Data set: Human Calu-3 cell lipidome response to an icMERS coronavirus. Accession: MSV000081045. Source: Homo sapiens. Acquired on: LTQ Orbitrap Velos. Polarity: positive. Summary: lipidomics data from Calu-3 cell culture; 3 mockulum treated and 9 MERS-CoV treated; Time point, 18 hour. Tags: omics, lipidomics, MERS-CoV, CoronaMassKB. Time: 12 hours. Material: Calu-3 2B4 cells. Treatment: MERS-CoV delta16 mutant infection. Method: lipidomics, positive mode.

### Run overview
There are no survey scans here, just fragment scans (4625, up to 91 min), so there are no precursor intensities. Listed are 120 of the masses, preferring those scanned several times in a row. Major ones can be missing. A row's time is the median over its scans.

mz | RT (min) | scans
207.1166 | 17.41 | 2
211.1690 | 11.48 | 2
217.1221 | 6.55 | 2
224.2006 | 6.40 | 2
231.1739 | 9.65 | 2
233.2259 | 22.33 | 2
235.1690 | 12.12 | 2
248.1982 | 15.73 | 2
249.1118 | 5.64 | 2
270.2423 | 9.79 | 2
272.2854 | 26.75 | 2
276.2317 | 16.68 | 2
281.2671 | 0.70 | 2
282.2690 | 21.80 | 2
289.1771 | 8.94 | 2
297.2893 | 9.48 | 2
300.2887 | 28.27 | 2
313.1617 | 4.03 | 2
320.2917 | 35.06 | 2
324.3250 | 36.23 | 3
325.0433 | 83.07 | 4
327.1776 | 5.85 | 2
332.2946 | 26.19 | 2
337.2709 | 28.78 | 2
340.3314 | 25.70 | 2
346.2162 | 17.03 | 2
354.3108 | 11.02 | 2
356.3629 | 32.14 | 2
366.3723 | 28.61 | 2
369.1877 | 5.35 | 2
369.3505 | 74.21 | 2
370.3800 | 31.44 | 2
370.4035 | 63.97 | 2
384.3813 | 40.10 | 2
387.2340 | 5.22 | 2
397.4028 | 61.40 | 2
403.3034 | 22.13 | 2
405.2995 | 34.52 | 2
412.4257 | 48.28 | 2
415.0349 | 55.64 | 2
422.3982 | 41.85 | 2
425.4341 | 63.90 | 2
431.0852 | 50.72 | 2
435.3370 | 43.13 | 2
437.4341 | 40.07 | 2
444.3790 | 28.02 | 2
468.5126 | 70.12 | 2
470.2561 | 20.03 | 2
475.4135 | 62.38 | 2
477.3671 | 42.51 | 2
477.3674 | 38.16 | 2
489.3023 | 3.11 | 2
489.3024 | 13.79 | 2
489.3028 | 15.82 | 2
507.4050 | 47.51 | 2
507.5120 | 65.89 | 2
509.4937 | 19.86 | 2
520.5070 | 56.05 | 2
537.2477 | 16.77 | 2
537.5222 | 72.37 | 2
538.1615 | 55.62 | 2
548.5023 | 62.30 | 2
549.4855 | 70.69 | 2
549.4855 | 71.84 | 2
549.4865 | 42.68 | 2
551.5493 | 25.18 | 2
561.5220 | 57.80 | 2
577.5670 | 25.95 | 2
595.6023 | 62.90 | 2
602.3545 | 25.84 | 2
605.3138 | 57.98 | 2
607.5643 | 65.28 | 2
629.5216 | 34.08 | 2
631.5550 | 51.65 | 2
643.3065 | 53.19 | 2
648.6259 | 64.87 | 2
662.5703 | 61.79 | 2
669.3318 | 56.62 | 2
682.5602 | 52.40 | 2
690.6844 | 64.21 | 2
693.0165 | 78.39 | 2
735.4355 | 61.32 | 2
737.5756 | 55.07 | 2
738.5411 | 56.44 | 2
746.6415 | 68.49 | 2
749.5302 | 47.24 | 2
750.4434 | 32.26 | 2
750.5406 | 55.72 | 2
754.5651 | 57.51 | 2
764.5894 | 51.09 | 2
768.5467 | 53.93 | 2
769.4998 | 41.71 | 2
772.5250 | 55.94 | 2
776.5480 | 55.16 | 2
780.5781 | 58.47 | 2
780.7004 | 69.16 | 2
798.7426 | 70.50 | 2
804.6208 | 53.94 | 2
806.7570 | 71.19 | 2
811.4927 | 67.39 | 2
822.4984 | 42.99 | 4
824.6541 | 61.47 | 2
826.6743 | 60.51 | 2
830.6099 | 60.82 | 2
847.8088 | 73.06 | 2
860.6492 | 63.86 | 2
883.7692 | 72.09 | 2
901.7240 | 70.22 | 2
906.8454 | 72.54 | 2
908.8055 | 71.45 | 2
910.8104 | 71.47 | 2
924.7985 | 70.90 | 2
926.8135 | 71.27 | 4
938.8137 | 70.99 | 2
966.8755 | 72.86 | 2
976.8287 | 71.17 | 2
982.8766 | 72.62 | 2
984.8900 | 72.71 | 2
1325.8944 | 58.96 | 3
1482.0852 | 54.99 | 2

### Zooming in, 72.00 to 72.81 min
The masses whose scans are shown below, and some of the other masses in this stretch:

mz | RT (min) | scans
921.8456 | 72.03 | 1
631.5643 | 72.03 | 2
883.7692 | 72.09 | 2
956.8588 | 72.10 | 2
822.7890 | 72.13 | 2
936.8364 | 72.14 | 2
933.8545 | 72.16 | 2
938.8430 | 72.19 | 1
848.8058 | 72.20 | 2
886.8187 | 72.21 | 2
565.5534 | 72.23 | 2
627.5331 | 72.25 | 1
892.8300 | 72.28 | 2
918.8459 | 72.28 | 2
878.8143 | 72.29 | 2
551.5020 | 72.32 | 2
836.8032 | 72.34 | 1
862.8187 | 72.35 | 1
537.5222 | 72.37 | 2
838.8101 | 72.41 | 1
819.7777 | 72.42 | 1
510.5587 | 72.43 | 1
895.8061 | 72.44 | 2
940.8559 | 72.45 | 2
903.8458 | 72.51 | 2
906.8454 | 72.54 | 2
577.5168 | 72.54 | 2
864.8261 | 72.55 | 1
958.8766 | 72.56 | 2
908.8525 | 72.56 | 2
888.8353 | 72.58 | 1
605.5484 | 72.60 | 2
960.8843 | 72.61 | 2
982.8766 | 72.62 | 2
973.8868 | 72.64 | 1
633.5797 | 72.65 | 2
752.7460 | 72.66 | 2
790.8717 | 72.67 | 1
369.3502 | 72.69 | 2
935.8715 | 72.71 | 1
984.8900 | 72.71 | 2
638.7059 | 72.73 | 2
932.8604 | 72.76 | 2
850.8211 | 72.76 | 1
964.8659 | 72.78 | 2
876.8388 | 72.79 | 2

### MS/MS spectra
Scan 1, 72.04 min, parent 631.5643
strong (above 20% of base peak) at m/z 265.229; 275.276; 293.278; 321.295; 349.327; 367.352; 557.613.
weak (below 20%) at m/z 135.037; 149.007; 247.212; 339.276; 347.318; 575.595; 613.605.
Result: Ion formula probably C41H75O4+. A better scan would help confirm this.

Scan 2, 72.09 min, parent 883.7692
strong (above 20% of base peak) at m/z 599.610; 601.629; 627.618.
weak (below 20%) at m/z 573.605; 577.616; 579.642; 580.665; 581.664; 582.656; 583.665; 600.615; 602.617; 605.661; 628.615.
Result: Ion C55H104NaO6+, likely [M+Na]+ of C55H104O6; structure open. Class: Glycerolipids. A better scan would help confirm this.
Assigned peaks: 605.661 = C42H85O+; 599.610 = C40H80NaO+

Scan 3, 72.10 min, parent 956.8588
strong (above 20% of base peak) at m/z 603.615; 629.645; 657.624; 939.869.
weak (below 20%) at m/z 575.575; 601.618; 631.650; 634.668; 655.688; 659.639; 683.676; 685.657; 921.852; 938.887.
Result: Ion formula probably C61H114NO6+. A better scan would help confirm this.

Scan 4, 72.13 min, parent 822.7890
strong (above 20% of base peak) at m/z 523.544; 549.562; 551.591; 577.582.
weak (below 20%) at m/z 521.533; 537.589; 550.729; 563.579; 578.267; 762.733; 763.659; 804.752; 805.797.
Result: Ion formula probably C52H104NO5+. A better scan would help confirm this.
Assigned peaks: 563.579 = C38H75O2+; 549.562 = C37H73O2+; 523.544 = C35H71O2+

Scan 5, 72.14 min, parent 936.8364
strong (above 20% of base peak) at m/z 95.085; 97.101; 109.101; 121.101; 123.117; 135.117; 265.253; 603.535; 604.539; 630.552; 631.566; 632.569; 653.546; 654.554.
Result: Ion formula probably C61H110NO5+. A better scan would help confirm this.
Assigned peaks: 631.566 = C41H75O4+; 603.535 = C39H71O4+; 265.253 = C18H33O+; 135.117 = C10H15+; 123.117 = C9H15+; 121.101 = C9H13+; 109.101 = C8H13+; 97.101 = C7H13+; 95.085 = C7H11+

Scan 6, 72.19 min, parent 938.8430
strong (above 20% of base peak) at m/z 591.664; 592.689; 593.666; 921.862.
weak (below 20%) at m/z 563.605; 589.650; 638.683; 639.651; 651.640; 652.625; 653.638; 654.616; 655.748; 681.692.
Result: Ion formula probably C61H110NO5+. What was isolated is the M+2 isotope of that ion.

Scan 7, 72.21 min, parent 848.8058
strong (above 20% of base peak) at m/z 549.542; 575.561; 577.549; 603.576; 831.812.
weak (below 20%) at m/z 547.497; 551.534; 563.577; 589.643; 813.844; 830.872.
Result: Ion formula probably C54H106NO5+. A better scan would help confirm this.

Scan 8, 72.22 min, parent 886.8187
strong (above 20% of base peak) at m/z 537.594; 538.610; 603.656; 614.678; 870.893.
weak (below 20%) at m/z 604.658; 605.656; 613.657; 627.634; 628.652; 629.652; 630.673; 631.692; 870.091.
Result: Ion formula probably C57H108NO5+. A better scan would help confirm this.

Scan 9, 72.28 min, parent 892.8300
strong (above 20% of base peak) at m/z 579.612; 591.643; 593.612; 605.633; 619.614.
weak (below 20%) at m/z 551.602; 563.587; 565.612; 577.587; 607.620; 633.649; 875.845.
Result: Composition C56H110NO6+; not identified further. A better scan would help confirm this.

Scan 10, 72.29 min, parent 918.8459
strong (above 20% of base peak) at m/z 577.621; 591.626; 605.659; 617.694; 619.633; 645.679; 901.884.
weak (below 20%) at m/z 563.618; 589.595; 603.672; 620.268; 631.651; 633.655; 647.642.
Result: Ion formula probably C58H112NO6+.

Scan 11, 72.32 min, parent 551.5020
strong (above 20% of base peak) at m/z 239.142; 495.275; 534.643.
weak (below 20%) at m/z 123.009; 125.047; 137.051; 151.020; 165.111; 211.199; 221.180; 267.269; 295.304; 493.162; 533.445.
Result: Ion formula probably C35H67O4+.

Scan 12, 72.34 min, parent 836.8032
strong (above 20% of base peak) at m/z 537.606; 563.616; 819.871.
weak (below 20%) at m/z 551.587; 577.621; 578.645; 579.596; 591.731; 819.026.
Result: Ion formula probably C53H106NO5+. A better scan would help confirm this.

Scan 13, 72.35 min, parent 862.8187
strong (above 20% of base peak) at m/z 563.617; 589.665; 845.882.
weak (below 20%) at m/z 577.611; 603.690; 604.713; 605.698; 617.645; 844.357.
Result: Ion formula probably C55H108NO5+. A better scan would help confirm this.

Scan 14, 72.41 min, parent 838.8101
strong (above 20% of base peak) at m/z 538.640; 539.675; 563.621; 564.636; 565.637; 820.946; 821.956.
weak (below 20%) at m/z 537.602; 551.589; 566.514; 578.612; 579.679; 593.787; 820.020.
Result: Ion formula probably C53H106NO5+. What was isolated is the M+2 isotope of that ion.

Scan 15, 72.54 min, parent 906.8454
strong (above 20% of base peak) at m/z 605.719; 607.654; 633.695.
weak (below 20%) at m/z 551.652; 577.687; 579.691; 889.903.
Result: Ion formula probably C57H112NO6+.

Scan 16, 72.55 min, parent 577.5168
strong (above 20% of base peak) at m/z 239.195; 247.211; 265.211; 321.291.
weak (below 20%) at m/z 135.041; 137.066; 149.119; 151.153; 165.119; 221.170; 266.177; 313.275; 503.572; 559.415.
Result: Ion formula probably C37H69O4+.

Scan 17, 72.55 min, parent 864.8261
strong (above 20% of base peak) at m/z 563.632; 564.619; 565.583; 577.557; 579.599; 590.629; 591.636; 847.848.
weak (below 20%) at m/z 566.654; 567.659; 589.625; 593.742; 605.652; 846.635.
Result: Ion formula probably C55H108NO5+. What was isolated is the M+2 isotope of that ion.

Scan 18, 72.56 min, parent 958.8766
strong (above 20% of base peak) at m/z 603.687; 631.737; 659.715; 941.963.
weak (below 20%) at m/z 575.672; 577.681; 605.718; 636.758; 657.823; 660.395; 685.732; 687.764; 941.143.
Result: Ion formula probably C61H116NO6+. A better scan would help confirm this.

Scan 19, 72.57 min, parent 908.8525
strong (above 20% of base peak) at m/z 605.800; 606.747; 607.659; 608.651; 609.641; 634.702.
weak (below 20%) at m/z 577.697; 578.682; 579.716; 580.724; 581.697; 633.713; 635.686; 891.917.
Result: Composition C57H112NO6+; not identified further. What was isolated is the M+2 isotope of that ion.

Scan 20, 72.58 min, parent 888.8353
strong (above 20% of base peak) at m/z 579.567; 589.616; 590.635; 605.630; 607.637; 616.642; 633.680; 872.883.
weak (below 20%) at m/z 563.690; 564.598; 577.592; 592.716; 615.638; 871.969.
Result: Ion formula probably C57H110NO5+.

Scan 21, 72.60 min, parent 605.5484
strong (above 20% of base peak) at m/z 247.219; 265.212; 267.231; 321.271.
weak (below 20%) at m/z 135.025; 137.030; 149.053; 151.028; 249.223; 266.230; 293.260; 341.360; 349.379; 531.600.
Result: Composition C39H73O4+; not identified further. A better scan would help confirm this.

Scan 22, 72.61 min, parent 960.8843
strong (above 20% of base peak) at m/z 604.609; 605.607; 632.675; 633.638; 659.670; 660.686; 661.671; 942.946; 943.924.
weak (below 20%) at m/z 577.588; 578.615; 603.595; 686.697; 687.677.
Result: Ion formula probably C61H116NO6+. What was isolated is the M+2 isotope of that ion.

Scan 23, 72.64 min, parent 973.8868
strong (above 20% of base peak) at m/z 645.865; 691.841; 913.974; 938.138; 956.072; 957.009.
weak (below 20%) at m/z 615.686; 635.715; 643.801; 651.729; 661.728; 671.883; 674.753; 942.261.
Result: Ion formula probably C61H117N2O6+. This ion alone may not settle the call.

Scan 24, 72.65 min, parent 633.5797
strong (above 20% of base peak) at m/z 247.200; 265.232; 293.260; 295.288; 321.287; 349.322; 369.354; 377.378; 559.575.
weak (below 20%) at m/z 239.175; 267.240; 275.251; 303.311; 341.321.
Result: Ion formula probably C41H77O4+. A better scan would help confirm this.

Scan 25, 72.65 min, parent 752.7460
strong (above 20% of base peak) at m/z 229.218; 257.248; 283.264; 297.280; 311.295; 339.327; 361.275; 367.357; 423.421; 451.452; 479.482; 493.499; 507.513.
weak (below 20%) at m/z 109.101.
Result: Ion formula probably C48H98NO4+.
Assigned peaks: 507.513 = C34H67O2+; 493.499 = C33H65O2+; 479.482 = C32H63O2+; 451.452 = C30H59O2+; 423.421 = C28H55O2+; 367.357 = C24H47O2+; 339.327 = C22H43O2+; 311.295 = C20H39O2+; 297.280 = C19H37O2+; 283.264 = C18H35O2+; 257.248 = C16H33O2+; 229.218 = C14H29O2+; 109.101 = C8H13+

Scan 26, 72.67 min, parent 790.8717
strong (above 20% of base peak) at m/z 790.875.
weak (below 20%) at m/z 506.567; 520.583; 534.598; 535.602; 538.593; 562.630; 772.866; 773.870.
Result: Tentatively N,N-dioctadecyloctadecan-1-amine oxide, CCCCCCCCCCCCCCCCCC[N+]([O-])(CCCCCCCCCCCCCCCCCC)CCCCCCCCCCCCCCCCCC or a related isomer (C54H111NO, [M+H]+).
Assigned peaks: 790.875 = precursor; 772.866 = C54H110N+ (H2O lost); 562.630 = C39H80N+; 538.593 = C36H76NO+; 534.598 = C37H76N+; 520.583 = C36H74N+; 506.567 = C35H72N+

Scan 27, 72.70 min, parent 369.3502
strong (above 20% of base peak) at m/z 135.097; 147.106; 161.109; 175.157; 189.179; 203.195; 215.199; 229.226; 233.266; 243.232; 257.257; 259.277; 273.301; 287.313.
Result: Composition C27H45+; not identified further. A better scan would help confirm this. Some main peaks are unassigned, so the spectrum may be mixed.

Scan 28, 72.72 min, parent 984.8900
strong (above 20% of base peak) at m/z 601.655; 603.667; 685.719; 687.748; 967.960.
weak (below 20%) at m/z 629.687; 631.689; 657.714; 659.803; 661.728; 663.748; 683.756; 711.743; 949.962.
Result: Ion formula probably C63H118NO6+. A better scan would help confirm this.

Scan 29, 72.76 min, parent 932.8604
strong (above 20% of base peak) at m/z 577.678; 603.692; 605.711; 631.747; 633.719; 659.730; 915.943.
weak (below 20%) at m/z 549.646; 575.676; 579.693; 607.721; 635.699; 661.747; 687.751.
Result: Ion formula probably C59H114NO6+. A better scan would help confirm this.

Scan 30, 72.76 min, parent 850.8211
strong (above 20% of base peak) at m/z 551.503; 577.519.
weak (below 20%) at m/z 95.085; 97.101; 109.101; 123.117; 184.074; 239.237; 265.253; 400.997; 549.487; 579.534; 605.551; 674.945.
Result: Ion formula probably C54H108NO5+. A better scan would help confirm this. Some main peaks are unassigned, so the spectrum may be mixed.

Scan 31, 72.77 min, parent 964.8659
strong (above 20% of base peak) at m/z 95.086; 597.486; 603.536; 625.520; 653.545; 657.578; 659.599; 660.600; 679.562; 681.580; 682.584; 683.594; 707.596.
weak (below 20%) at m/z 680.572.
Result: Ion formula probably C63H114NO5+. A better scan would help confirm this.

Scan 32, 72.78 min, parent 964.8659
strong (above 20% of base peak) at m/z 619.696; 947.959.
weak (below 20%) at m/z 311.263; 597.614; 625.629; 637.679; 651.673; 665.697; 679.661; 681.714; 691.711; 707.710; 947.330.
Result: Ion formula probably C63H114NO5+. A better scan would help confirm this.

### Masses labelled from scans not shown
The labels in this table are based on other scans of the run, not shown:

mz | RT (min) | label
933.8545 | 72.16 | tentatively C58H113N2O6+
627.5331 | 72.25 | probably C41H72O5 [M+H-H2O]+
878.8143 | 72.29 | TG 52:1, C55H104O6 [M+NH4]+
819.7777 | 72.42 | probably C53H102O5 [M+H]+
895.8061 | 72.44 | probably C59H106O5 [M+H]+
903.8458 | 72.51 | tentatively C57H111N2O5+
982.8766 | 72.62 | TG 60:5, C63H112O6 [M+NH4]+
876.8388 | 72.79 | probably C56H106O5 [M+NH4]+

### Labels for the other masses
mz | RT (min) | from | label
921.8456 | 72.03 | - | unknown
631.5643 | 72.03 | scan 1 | tentatively C41H75O4+
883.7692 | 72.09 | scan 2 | probably C55H104O6 [M+Na]+
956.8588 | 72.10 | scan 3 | tentatively C61H114NO6+
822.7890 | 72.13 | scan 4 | tentatively C52H104NO5+
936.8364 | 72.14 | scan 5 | tentatively C61H110NO5+
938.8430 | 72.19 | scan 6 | perhaps an isotope peak of C61H110NO5+
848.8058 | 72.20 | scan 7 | tentatively C54H106NO5+
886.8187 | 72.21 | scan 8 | tentatively C57H108NO5+
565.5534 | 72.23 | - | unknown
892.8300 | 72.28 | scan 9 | probably C56H110NO6+
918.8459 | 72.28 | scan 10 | tentatively C58H112NO6+
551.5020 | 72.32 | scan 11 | tentatively C35H67O4+
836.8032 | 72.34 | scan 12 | tentatively C53H106NO5+
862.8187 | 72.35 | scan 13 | tentatively C55H108NO5+
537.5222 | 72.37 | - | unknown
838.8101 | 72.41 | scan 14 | perhaps an isotope peak of C53H106NO5+
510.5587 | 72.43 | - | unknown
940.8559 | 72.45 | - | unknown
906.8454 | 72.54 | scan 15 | tentatively C57H112NO6+
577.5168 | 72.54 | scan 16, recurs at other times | tentatively C37H69O4+ (perhaps background, or a peak's tail)
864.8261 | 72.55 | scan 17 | perhaps an isotope peak of C55H108NO5+
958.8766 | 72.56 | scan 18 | tentatively C61H116NO6+
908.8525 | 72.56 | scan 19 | perhaps an isotope peak of C57H112NO6+
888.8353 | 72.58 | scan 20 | tentatively C57H110NO5+
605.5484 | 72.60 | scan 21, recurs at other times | probably C39H73O4+ (perhaps background, or a peak's tail)
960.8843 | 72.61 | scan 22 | perhaps an isotope peak of C61H116NO6+
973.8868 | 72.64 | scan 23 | tentatively C61H117N2O6+
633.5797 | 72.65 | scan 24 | tentatively C41H77O4+
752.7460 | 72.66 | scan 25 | tentatively C48H98NO4+
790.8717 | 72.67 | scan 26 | tentatively N,N-dioctadecyloctadecan-1-amine oxide or an isomer, C54H111NO [M+H]+, usually a lab contaminant
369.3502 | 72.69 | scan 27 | probably C27H45+ (the spectrum may be mixed)
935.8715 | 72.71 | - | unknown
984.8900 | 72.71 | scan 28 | tentatively C63H118NO6+
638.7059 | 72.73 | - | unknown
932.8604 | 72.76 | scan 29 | tentatively C59H114NO6+
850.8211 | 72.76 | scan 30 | tentatively C54H108NO5+ (the spectrum may be mixed)
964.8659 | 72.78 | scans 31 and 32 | tentatively C63H114NO5+